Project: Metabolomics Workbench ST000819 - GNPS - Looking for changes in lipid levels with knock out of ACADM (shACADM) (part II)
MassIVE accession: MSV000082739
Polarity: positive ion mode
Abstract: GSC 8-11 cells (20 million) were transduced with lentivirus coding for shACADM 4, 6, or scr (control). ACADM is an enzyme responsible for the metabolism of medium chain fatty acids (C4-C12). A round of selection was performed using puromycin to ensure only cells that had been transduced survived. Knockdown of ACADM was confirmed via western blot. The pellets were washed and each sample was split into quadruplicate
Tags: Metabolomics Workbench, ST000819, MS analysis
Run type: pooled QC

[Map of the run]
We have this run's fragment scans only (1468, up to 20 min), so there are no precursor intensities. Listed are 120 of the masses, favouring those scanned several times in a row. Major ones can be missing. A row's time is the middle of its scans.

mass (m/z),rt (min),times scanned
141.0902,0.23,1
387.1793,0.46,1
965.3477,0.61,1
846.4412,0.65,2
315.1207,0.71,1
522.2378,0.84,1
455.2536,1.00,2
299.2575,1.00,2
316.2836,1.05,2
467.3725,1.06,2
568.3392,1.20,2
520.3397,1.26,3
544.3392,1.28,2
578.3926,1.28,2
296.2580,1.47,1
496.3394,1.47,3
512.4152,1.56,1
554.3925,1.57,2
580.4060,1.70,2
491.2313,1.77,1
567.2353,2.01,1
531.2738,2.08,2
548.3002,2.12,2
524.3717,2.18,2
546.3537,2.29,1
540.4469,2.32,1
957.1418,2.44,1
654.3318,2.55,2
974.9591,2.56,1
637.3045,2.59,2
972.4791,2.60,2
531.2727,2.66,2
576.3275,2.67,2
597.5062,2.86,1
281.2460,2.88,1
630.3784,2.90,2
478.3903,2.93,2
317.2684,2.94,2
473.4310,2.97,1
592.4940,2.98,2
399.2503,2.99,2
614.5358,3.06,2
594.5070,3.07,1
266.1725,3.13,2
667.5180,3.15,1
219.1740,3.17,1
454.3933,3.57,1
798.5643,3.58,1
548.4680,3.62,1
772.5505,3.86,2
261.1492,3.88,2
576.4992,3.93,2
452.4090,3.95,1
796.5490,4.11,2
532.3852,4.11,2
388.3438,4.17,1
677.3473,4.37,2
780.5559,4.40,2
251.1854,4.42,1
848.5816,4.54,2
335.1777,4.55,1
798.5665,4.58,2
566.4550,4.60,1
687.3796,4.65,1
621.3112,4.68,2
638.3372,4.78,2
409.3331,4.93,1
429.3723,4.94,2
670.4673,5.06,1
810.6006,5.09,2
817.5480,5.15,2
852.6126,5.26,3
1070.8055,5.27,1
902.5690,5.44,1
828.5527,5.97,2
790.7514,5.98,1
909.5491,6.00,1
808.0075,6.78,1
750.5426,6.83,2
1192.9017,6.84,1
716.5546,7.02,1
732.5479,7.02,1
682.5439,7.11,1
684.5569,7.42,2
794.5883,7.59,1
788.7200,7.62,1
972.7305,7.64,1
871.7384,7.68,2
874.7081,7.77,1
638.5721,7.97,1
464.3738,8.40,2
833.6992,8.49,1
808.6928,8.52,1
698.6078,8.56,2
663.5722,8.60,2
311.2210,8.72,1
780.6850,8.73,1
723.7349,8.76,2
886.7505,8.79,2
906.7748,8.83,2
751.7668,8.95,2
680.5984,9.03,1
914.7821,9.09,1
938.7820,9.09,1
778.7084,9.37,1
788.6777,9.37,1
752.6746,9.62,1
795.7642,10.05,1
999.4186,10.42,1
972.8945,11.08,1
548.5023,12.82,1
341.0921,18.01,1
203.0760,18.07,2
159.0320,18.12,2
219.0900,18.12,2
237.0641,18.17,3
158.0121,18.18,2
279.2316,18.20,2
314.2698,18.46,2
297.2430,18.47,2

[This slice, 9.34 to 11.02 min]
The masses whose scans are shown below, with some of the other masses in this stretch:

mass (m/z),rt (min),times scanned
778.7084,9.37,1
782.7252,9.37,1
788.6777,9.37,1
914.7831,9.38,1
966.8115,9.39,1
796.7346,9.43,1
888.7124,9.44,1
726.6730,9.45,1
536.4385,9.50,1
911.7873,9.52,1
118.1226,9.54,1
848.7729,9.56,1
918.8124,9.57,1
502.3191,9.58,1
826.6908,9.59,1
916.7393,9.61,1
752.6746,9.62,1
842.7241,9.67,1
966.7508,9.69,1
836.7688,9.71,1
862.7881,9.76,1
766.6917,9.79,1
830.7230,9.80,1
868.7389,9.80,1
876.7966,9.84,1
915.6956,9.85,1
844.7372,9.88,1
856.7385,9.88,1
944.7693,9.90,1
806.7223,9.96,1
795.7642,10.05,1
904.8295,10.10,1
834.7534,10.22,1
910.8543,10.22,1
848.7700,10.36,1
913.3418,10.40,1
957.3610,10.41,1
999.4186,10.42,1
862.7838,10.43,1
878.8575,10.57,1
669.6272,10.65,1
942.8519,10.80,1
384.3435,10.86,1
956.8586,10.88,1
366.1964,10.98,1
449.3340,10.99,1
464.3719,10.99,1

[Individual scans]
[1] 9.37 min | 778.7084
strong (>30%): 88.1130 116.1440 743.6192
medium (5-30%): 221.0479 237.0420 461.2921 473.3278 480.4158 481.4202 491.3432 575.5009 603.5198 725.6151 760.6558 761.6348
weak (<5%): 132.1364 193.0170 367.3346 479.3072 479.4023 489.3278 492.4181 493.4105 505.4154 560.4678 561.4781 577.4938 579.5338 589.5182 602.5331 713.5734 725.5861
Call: Low-mass fragments fit 116.1440 C7H18N+, 88.1130 C5H14N+. Formula: undetermined. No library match.

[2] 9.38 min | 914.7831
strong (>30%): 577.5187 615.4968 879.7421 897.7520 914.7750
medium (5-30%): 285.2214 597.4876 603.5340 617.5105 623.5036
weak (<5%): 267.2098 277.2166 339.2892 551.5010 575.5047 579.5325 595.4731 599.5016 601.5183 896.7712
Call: Formula: undetermined. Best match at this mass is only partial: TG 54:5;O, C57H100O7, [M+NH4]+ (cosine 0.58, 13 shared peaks).

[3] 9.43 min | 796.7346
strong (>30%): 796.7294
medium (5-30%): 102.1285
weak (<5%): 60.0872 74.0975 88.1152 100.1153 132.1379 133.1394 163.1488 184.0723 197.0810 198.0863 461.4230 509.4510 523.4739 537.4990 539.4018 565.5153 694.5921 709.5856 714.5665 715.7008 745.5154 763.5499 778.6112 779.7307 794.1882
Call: Low-mass fragments fit 163.1488 C12H19+, 132.1379 C7H18NO+, 102.1285 C6H16N+, 74.0975 C4H12N+. Formula: undetermined. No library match.

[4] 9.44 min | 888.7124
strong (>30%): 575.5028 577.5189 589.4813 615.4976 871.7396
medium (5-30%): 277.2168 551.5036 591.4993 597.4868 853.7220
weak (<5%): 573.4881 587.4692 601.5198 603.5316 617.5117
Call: Ion formula C57H94NO6+; adduct and structure open. Class: Glycerolipids.
Peaks:
- 277.2168 C18H29O2+
- 551.5036 C35H67O4+
- 573.4881 C37H65O4+
- 575.5028 C37H67O4+
- 577.5189 C37H69O4+
- 589.4813 C37H65O5+
- 591.4993 C37H67O5+
- 597.4868 C39H65O4+
- 601.5198 C39H69O4+
- 615.4976 C39H67O5+

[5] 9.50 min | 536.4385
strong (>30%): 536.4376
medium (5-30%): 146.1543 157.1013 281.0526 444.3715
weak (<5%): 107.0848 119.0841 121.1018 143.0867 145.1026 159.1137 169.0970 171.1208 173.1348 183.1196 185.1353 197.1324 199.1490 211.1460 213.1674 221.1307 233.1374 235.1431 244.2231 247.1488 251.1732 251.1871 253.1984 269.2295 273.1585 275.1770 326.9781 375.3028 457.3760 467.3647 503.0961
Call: Low-mass fragments fit 157.1013 C12H13+, 146.1543 C8H20NO+, 143.0867 C11H11+, 121.1018 C9H13+. Formula: undetermined. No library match.

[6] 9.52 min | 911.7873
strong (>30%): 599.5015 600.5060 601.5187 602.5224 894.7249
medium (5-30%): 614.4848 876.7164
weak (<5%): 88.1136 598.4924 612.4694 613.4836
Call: Tentative composition C58H104NO6+. What was isolated is the M+1 isotope of that ion.

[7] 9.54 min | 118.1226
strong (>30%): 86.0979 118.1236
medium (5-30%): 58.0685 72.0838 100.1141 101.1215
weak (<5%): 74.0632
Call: Tentative composition C6H16NO+. The call may need more than this one scan.

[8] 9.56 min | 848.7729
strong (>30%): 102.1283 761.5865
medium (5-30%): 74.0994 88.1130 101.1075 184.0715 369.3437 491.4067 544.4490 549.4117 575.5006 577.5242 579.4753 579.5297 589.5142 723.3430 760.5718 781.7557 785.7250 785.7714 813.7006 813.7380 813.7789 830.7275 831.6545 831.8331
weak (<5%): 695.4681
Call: Low-mass fragments fit 102.1283 C6H16N+, 101.1075 C5H13N2+, 88.1130 C5H14N+. Formula: undetermined. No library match.

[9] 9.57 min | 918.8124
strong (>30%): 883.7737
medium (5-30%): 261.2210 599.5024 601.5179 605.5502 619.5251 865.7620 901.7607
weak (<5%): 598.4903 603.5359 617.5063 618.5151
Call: Tentative composition C57H108NO7+.
Peaks:
- 261.2210 C18H29O+
- 601.5179 C39H69O4+
- 605.5502 C39H73O4+
- 865.7620 C57H101O5+
- 883.7737 C57H103O6+

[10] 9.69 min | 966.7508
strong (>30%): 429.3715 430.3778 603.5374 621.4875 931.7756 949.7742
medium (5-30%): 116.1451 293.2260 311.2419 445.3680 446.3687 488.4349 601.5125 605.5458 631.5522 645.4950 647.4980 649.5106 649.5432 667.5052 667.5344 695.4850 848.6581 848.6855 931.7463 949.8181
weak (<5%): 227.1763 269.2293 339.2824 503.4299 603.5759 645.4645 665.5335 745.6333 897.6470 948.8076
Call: Likely formula C63H96O6 ([M+NH4]+, ion C63H100NO6+).
Peaks:
- 293.2260 C22H29+
- 429.3715 C29H49O2+
- 445.3680 C29H49O3+
- 488.4349 C28H58NO5+
- 503.4299 C29H59O6+
- 603.5374 C39H71O4+
- 621.4875 C41H65O4+
- 649.5106 C42H67NO4+•
- 649.5432 C40H73O6+
- 665.5335 C47H69O2+
- 848.6581 C57H86NO4+
- 931.7463 C63H97NO4+•

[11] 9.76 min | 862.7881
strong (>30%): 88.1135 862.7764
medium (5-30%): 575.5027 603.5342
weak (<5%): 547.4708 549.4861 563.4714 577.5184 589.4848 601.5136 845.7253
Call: Ion formula C54H104NO6+; adduct and structure open. Class: Glycerolipids.
Peaks:
- 547.4708 C35H63O4+
- 549.4861 C35H65O4+
- 575.5027 C37H67O4+
- 577.5184 C37H69O4+
- 603.5342 C39H71O4+

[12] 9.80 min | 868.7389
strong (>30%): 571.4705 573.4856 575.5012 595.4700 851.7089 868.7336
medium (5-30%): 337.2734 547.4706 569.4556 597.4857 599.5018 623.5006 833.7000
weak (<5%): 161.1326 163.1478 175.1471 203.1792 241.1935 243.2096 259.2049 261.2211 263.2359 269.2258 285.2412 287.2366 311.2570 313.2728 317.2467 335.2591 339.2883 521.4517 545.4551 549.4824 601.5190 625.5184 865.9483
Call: Lipid: TG 52:6 (C55H94O6, [M+NH4]+).
Peaks:
- 161.1326 C12H17+
- 259.2049 C18H27O+
- 261.2211 C18H29O+
- 287.2366 C20H31O+
- 313.2728 C19H37O3+
- 337.2734 C21H37O3+
- 547.4706 C35H63O4+
- 569.4556 C37H61O4+
- 571.4705 C37H63O4+
- 599.5018 C39H67O4+
- 601.5190 C39H69O4+
- 625.5184 C41H69O4+
- 833.7000 C55H93O5+
- 868.7336 precursor

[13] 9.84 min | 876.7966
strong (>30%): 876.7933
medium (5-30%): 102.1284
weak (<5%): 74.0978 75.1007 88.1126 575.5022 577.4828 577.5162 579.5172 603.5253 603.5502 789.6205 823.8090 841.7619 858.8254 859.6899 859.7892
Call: Low-mass fragments fit 102.1284 C6H16N+, 88.1126 C5H14N+. Formula: undetermined. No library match.

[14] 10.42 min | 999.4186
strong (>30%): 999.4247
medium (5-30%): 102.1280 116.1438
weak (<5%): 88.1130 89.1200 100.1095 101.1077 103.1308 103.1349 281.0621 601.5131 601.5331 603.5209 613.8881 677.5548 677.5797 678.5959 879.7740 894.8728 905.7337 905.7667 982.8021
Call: Low-mass fragments fit 116.1438 C7H18N+, 102.1280 C6H16N+, 88.1130 C5H14N+. Formula: undetermined. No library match.

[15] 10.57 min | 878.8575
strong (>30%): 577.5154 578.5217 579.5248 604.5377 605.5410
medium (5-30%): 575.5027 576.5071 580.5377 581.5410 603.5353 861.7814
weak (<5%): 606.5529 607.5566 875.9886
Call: Tentative composition C56H112NO5+.

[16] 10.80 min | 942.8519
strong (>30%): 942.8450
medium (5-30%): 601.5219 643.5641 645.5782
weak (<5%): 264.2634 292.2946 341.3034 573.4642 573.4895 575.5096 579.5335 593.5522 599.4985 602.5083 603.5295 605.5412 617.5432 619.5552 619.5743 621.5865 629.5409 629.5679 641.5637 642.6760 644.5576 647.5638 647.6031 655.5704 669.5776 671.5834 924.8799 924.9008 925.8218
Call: Ion formula C60H112NO6+; adduct and structure open. Class: Glycerolipids.
Peaks:
- 573.4895 C37H65O4+
- 579.5335 C37H71O4+
- 593.5522 C38H73O4+
- 601.5219 C39H69O4+
- 643.5641 C42H75O4+
- 647.5638 C41H75O5+
- 647.6031 C42H79O4+
- 655.5704 C43H75O4+
- 925.8218 C60H109O6+
- 942.8450 precursor

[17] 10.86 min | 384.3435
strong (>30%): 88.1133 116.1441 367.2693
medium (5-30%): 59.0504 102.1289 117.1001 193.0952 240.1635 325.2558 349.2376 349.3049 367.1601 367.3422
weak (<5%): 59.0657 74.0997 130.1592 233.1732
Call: Low-mass fragments fit 116.1441 C7H18N+, 102.1289 C6H16N+, 88.1133 C5H14N+. Formula: undetermined. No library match.

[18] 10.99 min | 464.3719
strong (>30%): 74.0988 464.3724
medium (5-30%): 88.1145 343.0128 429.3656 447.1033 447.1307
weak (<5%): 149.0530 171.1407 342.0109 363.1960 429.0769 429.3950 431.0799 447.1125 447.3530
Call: Tentative composition C28H50NO4+. This scan alone may not settle the call.

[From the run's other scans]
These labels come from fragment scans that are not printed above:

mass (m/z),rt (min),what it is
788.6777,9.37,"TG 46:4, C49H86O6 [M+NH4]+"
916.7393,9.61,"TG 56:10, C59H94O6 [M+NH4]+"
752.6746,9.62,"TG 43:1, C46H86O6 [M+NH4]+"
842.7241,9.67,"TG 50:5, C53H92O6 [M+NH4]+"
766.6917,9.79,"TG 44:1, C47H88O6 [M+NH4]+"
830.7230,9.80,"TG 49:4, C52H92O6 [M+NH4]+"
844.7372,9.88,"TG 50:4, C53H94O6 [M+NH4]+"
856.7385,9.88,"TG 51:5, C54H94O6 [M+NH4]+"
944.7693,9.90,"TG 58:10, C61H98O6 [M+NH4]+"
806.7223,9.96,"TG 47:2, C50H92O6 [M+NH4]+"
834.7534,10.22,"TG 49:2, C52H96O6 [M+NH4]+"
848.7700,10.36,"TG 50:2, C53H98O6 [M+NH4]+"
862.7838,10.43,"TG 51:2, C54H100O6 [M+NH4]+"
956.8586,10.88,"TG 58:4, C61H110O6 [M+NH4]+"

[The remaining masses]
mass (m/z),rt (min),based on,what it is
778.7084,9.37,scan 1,no label
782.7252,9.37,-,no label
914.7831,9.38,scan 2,no label
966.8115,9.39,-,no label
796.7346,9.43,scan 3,no label
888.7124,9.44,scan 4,C57H94NO6+
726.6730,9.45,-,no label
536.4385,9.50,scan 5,no label
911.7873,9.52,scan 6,perhaps an isotope peak of C58H104NO6+
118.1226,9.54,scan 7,tentatively C6H16NO+
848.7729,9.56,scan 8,no label
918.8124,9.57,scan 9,tentatively C57H108NO7+
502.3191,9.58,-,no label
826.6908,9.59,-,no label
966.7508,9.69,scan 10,probably C63H96O6 [M+NH4]+
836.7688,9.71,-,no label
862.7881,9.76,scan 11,C54H104NO6+
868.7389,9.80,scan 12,"TG 52:6, C55H94O6 [M+NH4]+"
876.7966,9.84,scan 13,no label
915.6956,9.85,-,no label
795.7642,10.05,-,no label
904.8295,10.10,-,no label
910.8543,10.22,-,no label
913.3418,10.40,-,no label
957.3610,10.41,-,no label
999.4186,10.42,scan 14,no label
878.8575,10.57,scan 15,tentatively C56H112NO5+
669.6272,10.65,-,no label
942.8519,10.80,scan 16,C60H112NO6+
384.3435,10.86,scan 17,no label
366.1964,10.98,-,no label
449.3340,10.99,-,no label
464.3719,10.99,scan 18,tentatively C28H50NO4+